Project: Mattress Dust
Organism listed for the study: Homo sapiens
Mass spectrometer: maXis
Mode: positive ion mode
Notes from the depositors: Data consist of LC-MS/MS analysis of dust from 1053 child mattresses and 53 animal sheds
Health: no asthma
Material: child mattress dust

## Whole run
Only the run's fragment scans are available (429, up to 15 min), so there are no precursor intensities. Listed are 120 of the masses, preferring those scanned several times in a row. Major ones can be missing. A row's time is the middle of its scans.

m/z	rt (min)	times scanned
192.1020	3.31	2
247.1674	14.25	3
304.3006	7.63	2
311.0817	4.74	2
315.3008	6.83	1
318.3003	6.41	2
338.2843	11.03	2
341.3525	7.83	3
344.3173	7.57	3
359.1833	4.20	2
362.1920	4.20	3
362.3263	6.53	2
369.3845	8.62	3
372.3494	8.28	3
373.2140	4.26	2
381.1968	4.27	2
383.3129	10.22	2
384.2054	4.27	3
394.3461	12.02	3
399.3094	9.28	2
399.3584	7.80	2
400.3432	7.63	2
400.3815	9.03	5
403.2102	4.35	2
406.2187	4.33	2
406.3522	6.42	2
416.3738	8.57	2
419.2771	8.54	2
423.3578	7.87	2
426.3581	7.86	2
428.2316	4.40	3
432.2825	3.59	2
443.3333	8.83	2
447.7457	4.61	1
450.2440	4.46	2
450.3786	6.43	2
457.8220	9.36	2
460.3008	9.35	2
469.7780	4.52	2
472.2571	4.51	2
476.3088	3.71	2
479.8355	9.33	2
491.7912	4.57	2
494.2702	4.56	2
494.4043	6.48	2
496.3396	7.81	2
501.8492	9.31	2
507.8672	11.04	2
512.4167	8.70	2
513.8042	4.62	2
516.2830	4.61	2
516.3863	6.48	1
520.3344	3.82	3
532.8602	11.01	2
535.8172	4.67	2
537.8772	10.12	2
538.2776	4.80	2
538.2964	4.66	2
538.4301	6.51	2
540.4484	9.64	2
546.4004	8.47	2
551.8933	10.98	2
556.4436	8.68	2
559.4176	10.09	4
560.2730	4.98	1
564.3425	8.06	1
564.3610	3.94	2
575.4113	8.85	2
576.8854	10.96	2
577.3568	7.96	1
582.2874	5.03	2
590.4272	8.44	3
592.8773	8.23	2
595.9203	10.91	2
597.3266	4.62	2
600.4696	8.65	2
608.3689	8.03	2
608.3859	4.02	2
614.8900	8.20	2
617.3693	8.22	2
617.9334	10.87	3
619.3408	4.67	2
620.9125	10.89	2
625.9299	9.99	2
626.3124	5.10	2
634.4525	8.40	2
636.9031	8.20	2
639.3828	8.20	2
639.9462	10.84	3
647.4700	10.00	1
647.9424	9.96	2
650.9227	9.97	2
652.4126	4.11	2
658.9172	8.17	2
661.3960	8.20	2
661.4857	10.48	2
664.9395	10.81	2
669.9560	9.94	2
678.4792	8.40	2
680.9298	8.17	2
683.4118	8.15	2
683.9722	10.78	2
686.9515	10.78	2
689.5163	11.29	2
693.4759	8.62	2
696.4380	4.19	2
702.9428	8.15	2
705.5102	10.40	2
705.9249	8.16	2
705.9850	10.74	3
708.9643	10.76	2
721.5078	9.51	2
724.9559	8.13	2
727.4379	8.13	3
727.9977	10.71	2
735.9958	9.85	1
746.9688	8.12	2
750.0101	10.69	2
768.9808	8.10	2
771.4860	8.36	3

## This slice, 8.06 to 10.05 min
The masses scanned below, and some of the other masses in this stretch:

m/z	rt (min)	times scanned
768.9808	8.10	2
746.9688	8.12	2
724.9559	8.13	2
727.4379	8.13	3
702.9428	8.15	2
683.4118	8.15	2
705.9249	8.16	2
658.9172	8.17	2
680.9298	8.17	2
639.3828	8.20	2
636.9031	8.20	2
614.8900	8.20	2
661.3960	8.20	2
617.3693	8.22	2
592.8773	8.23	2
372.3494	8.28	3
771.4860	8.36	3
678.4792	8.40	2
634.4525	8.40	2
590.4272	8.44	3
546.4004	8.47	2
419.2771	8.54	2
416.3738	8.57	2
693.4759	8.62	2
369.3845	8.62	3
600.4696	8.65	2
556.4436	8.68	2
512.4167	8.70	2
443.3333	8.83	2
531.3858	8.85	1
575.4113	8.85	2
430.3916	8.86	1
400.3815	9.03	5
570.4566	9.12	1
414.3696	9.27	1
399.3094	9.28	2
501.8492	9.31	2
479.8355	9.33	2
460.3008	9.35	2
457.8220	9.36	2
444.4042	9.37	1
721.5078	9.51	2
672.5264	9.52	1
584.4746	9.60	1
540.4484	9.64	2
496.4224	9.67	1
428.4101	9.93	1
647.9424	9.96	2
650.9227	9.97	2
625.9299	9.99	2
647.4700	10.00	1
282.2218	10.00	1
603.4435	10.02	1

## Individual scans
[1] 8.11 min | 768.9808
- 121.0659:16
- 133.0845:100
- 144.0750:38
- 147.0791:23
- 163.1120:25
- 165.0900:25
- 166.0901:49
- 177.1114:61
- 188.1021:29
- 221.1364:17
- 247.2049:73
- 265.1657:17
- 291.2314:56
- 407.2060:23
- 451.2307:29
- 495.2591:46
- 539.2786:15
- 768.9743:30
Not annotated.

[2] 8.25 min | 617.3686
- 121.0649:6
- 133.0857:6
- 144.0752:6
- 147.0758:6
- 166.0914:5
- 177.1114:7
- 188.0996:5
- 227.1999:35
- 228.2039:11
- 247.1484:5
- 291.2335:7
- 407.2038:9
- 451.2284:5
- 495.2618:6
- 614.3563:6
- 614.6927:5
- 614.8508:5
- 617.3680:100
Best ion formula, uncertain: C33H54NaO9+. Another ion of the same compound would help confirm this.
Peak assignments:
m/z 617.3680 C33H54NaO9+ precursor
m/z 291.2335 C19H31O2+
m/z 227.1999 C14H27O2+
m/z 121.0649 C8H9O+

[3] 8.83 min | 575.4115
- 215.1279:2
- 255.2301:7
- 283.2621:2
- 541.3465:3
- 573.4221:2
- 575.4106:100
Likely formula C29H60O9 ([M+Na]+, ion C29H60NaO9+). Another ion of the same compound would help confirm this.
Peak assignments:
m/z 575.4106 C29H60NaO9+ precursor
m/z 283.2621 C18H35O2+
m/z 255.2301 C16H31O2+
m/z 215.1279 C11H19O4+

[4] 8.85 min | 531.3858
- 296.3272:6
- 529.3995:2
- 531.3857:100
Best ion formula, uncertain: C27H56NaO8+. Another ion of the same compound would help confirm this.

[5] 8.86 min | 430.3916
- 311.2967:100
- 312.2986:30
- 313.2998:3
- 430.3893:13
[M]+ of C25H52NO4; a weak lead is bis(2-hydroxyethyl)-methyl-(2-octadecanoyloxyethyl)azanium, CCCCCCCCCCCCCCCCCC(=O)OCC[N+](C)(CCO)CCO or something close to it.
Peak assignments:
m/z 430.3893 C25H52NO4+ precursor
m/z 311.2967 C20H39O2+ (C5H13NO2 lost)

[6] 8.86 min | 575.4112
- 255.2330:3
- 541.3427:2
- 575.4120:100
Likely formula C29H60O9 ([M+Na]+, ion C29H60NaO9+). Likely class: Organooxygen compounds. Another ion of the same compound would help confirm this.
Peak assignments:
m/z 575.4120 C29H60NaO9+ precursor
m/z 255.2330 C16H31O2+

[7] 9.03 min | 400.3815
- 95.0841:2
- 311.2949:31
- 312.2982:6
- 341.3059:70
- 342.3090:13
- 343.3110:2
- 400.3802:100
Likely formula C24H50NO3 ([M]+, ion C24H50NO3+).
Peak assignments:
m/z 400.3802 C24H50NO3+ precursor
m/z 341.3059 C21H41O3+ (C3H9N lost)
m/z 311.2949 C20H39O2+ (C4H11NO lost)

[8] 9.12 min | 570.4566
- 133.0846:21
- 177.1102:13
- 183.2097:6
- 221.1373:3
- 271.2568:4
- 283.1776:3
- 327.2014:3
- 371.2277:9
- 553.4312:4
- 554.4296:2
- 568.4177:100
Likely formula C29H60O9 ([M+NH4]+, ion C29H64NO9+). Much of the strong signal is not assigned to this ion.

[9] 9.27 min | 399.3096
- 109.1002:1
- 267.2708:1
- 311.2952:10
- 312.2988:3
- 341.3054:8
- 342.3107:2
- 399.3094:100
[M+Na]+ of C21H44O5; a weak lead is 2-[2-[2-(2-tridecan-7-yloxyethoxy)ethoxy]ethoxy]ethanol, CCCCCCC(CCCCCC)OCCOCCOCCOCCO or something close to it. Likely class: Organooxygen compounds. Another ion of the same compound would help confirm this.
Peak assignments:
m/z 399.3094 C21H44NaO5+ precursor
m/z 341.3054 C21H41O3+
m/z 311.2952 C20H39O2+
m/z 267.2708 C18H35O+

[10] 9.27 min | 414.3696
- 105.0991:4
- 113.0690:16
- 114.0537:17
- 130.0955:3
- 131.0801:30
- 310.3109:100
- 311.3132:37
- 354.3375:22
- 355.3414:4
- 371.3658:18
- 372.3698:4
Likely formula C23H47N3O3 ([M+H]+, ion C23H48N3O3+).
Possible structures for C23H47N3O3 [M+H]+ (probability):
0.48 N-[2-[carbamoyl(2-hydroxyethyl)amino]ethyl]octadecanamide, CCCCCCCCCCCCCCCCCC(=O)NCCN(CCO)C(N)=O
0.52 none of these
Peak assignments:
m/z 371.3658 C22H47N2O2+ (HNCO lost)
m/z 354.3375 C22H44NO2+ (CH4N2O lost)
m/z 310.3109 C20H40NO+ (C3H8N2O2 lost)
m/z 131.0801 C5H11N2O2+
m/z 114.0537 C5H8NO2+
m/z 113.0690 C5H9N2O+

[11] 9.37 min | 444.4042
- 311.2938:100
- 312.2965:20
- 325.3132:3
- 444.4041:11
Best ion formula, uncertain: C26H54NO4+.
Possible structures for C26H54NO4 [M]+ (probability):
0.11 CCCCCCCCCCCCCCCCCC(=O)OCC[N+](C)(C)CCOCCO (in silico)
0.89 none of these
Peak assignments:
m/z 444.4041 C26H54NO4+ precursor
m/z 311.2938 C20H39O2+ (C6H15NO2 lost)

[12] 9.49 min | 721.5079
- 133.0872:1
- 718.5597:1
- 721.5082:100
The ion is C36H74NaO12+. Another ion of the same compound would help confirm this.

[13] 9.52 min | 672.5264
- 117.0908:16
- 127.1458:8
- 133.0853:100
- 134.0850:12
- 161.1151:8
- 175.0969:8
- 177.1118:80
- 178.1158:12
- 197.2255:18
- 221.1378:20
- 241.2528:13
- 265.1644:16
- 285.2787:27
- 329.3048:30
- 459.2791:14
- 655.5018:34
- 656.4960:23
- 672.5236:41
The ion is C34H74NO11+. Likely class: Organooxygen compounds.
Peak assignments:
m/z 672.5236 C34H74NO11+ precursor
m/z 656.4960 C33H70NO11+ (CH4 lost)
m/z 655.5018 C34H71O11+ (NH3 lost)
m/z 459.2791 C20H43O11+
m/z 329.3048 C20H41O3+
m/z 285.2787 C18H37O2+
m/z 265.1644 C12H25O6+
m/z 241.2528 C16H33O+
m/z 221.1378 C10H21O5+
m/z 197.2255 C14H29+
m/z 175.0969 C8H15O4+
m/z 117.0908 C6H13O2+

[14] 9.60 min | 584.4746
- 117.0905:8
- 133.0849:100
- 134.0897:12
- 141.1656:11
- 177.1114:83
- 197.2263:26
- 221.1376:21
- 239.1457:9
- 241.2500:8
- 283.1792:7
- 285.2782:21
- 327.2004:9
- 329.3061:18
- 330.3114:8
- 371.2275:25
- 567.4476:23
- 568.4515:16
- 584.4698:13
[M+NH4]+ of C30H62O9; a weak lead is CCCCCCCCCCCCCCOCCOCCOCCOCCOCCOCCOCCOCCO or something close to it. Likely class: Organooxygen compounds.
Peak assignments:
m/z 584.4698 C30H66NO9+ precursor
m/z 567.4476 C30H63O9+ (NH3 lost)
m/z 371.2275 C16H35O9+
m/z 327.2004 C14H31O8+
m/z 285.2782 C18H37O2+
m/z 241.2500 C16H33O+
m/z 239.1457 C17H19O+
m/z 221.1376 C10H21O5+
m/z 197.2263 C14H29+
m/z 117.0905 C6H13O2+

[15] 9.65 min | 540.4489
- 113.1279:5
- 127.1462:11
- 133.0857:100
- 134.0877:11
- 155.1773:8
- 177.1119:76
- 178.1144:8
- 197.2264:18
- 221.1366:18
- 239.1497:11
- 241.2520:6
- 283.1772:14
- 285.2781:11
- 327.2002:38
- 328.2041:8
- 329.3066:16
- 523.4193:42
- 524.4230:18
Likely formula C28H58O8 ([M+NH4]+, ion C28H62NO8+). Likely class: Organooxygen compounds. This scan alone may not settle the call.
Possible structures for C28H58O8 [M+NH4]+ (probability):
0.36 CCCCCCCCCCCCCCOCCOCCOCCOCCOCCOCCOCCO
0.64 none of these
Peak assignments:
m/z 523.4193 C28H59O8+ (NH3 lost)
m/z 327.2002 C14H31O8+
m/z 285.2781 C18H37O2+
m/z 241.2520 C16H33O+
m/z 239.1497 C10H23O6+
m/z 197.2264 C14H29+
m/z 127.1462 C9H19+

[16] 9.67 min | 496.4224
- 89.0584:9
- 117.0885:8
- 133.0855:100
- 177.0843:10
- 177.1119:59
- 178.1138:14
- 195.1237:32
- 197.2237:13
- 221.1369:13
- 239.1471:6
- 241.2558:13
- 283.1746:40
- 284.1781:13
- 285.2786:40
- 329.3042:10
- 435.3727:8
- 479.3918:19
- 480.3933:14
Likely formula C26H54O7 ([M+NH4]+, ion C26H58NO7+). This scan alone may not settle the call.
Possible structures for C26H54O7 [M+NH4]+ (probability):
0.35 3,6,9,12,15,18-Hexaoxadotriacontan-1-ol, CCCCCCCCCCCCCCOCCOCCOCCOCCOCCOCCO
0.06 CCCCCCCCCCCCC(C)OCCOCCOCCOCCOCCOCCO (in silico)
0.59 none of these
Peak assignments:
m/z 480.3933 C25H54NO7+ (CH4 lost)
m/z 479.3918 C26H55O7+ (NH3 lost)
m/z 435.3727 C24H51O6+ (C2H7NO lost)
m/z 283.1746 C12H27O7+
m/z 239.1471 C10H23O6+
m/z 195.1237 C8H19O5+

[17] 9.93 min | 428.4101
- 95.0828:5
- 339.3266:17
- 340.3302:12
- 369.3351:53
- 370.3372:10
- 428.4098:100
Likely formula C26H54NO3 ([M]+, ion C26H54NO3+). This scan alone may not settle the call.
Possible structures for C26H54NO3 [M]+ (probability):
0.13 CCCCCCCCCCCCCCCCCCCC(=O)OCC[N+](C)(C)CCO (in silico)
0.87 none of these
Peak assignments:
m/z 428.4098 C26H54NO3+ precursor
m/z 369.3351 C23H45O3+ (C3H9N lost)
m/z 339.3266 C22H43O2+ (C4H11NO lost)

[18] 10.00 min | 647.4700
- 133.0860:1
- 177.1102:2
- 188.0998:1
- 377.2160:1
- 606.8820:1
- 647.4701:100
Likely formula C33H68O10 ([M+Na]+, ion C33H68NaO10+). This scan alone may not settle the call.
Possible structures for C33H68O10 [M+Na]+ (probability):
0.17 CCCCCCCCCCCCCCCOCCOCCOCCOCCOCCOCCOCCOCCOCCO
0.07 CCCCCCCCCCCCOCC(C)OCC(C)OCC(C)OCCOCCOCCOCCOCCOCCO
0.06 CCCCCCCCCCCCCOCCOCCOCCOCCOCCOCCOCCOCCOCCOCC
0.70 none of these
Peak assignments:
m/z 647.4701 C33H68NaO10+ precursor
m/z 377.2160 C16H34NaO8+

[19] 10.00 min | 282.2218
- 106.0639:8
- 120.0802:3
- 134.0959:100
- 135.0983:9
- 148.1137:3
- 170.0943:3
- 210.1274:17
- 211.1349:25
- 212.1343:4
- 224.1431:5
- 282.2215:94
Tentatively N-phenyl-4-(2,4,4-trimethylpentan-2-yl)aniline, CC(C)(C)CC(C)(C)c1ccc(Nc2ccccc2)cc1 (C20H27N, [M+H]+).
Possible structures for C20H27N [M+H]+ (probability):
0.57 N-phenyl-4-(2,4,4-trimethylpentan-2-yl)aniline, CC(C)(C)CC(C)(C)c1ccc(Nc2ccccc2)cc1
0.10 DBDPA, CC(C)(C)c1ccc(Nc2ccc(C(C)(C)C)cc2)cc1
0.06 4-(2-methylheptan-2-yl)-N-phenylaniline, CCCCCC(C)(C)c1ccc(Nc2ccccc2)cc1
0.27 none of these
Peak assignments:
m/z 282.2215 C20H28N+ precursor
m/z 224.1431 C16H18N+ (C4H10 lost)
m/z 210.1274 C15H16N+ (C5H12 lost)
m/z 134.0959 C9H12N+ (C11H16 lost)
m/z 106.0639 C7H8N+ (C13H20 lost)

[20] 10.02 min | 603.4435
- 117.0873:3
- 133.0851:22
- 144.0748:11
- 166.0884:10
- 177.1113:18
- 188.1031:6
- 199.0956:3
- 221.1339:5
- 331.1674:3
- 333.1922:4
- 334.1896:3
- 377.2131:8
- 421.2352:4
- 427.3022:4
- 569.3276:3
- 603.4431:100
Likely formula C31H64O9 ([M+Na]+, ion C31H64NaO9+).
Possible structures for C31H64O9 [M+Na]+ (probability):
0.28 CCCCCCCCCCCCCCCOCCOCCOCCOCCOCCOCCOCCOCCO
0.16 CCCCCCCCCCCCCOCCOCCOCCOCCOCCOCCOCCOCCOCC
0.04 CCCCCCCCCCCCOCC(C)OCC(C)OCC(C)OCCOCCOCCOCCOCCO
0.52 none of these
Peak assignments:
m/z 603.4431 C31H64NaO9+ precursor
m/z 427.3022 C22H44NaO6+ (C9H20O3 lost)
m/z 377.2131 C16H34NaO8+
m/z 221.1339 C17H17+

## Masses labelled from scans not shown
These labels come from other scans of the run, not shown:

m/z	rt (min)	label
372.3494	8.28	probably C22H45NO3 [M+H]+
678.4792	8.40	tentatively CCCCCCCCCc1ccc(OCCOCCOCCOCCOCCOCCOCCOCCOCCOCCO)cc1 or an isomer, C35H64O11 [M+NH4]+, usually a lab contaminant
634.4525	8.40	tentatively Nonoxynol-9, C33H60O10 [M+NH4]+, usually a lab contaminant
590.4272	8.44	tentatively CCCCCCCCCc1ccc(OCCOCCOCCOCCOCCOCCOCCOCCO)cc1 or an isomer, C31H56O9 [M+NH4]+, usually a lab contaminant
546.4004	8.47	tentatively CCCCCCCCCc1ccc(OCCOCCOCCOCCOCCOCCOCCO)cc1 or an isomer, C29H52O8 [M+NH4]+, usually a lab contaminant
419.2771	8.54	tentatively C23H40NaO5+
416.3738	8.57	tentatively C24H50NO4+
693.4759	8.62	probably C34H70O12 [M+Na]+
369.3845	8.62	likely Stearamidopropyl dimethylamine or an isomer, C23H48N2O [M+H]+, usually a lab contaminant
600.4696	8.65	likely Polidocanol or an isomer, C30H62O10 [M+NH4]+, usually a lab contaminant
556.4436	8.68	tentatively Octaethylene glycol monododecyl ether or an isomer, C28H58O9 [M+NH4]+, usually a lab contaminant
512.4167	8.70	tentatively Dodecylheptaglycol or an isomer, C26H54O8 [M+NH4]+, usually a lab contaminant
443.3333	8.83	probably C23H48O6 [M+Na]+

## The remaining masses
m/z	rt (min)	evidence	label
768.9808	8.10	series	likely a PEG-type polymer or detergent, one of a series 44.026 Da apart in neutral mass
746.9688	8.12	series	likely a PEG-type polymer or detergent, one of a series 44.026 Da apart in neutral mass
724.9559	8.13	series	likely a PEG-type polymer or detergent, one of a series 44.026 Da apart in neutral mass
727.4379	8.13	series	likely a PEG-type polymer or detergent, one of a series 44.026 Da apart in neutral mass
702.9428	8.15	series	likely a PEG-type polymer or detergent, one of a series 44.026 Da apart in neutral mass
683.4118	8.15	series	likely a PEG-type polymer or detergent, one of a series 44.026 Da apart in neutral mass
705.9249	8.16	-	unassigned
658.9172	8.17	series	likely a PEG-type polymer or detergent, one of a series 44.026 Da apart in neutral mass
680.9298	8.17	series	likely a PEG-type polymer or detergent, one of a series 44.026 Da apart in neutral mass
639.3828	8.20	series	likely a PEG-type polymer or detergent, one of a series 44.026 Da apart in neutral mass
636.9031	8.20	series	likely a PEG-type polymer or detergent, one of a series 44.026 Da apart in neutral mass
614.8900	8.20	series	likely a PEG-type polymer or detergent, one of a series 44.026 Da apart in neutral mass
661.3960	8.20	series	likely a PEG-type polymer or detergent, one of a series 44.026 Da apart in neutral mass
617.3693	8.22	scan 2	tentatively C33H54NaO9+, in a PEG-type series, so probably a contaminant
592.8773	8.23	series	likely a PEG-type polymer or detergent, one of a series 44.026 Da apart in neutral mass
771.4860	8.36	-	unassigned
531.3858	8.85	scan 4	tentatively C27H56NaO8+, in a PEG-type series, so probably a contaminant
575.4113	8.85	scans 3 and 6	probably C29H60O9 [M+Na]+, in a PEG-type series, so probably a contaminant
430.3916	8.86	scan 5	tentatively bis(2-hydroxyethyl)-methyl-(2-octadecanoyloxyethyl)azanium or an isomer, C25H52NO4 [M]+, usually a lab contaminant
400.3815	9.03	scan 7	probably C24H50NO3 [M]+
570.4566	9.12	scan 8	probably C29H60O9 [M+NH4]+ (the spectrum may be mixed)
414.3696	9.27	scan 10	probably C23H47N3O3 [M+H]+
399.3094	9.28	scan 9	tentatively 2-[2-[2-(2-tridecan-7-yloxyethoxy)ethoxy]ethoxy]ethanol or an isomer, C21H44O5 [M+Na]+, usually a lab contaminant
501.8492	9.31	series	likely a PEG-type polymer or detergent, one of a series 44.026 Da apart in neutral mass
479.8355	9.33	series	likely a PEG-type polymer or detergent, one of a series 44.026 Da apart in neutral mass
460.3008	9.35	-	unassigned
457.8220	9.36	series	likely a PEG-type polymer or detergent, one of a series 44.026 Da apart in neutral mass
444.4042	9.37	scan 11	tentatively C26H54NO4+
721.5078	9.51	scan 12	probably C36H74NaO12+
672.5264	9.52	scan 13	C34H74NO11+, in a PEG-type series, so probably a contaminant
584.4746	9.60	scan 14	tentatively CCCCCCCCCCCCCCOCCOCCOCCOCCOCCOCCOCCOCCO or an isomer, C30H62O9 [M+NH4]+, usually a lab contaminant
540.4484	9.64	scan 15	probably C28H58O8 [M+NH4]+, in a PEG-type series, so probably a contaminant
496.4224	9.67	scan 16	probably C26H54O7 [M+NH4]+, in a PEG-type series, so probably a contaminant
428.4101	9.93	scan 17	probably C26H54NO3 [M]+
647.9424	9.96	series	likely a PEG-type polymer or detergent, one of a series 44.026 Da apart in neutral mass
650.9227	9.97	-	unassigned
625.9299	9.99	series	likely a PEG-type polymer or detergent, one of a series 44.026 Da apart in neutral mass
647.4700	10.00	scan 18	probably C33H68O10 [M+Na]+
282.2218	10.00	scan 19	tentatively N-phenyl-4-(2,4,4-trimethylpentan-2-yl)aniline, C20H27N [M+H]+, usually a lab contaminant
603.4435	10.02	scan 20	probably C31H64O9 [M+Na]+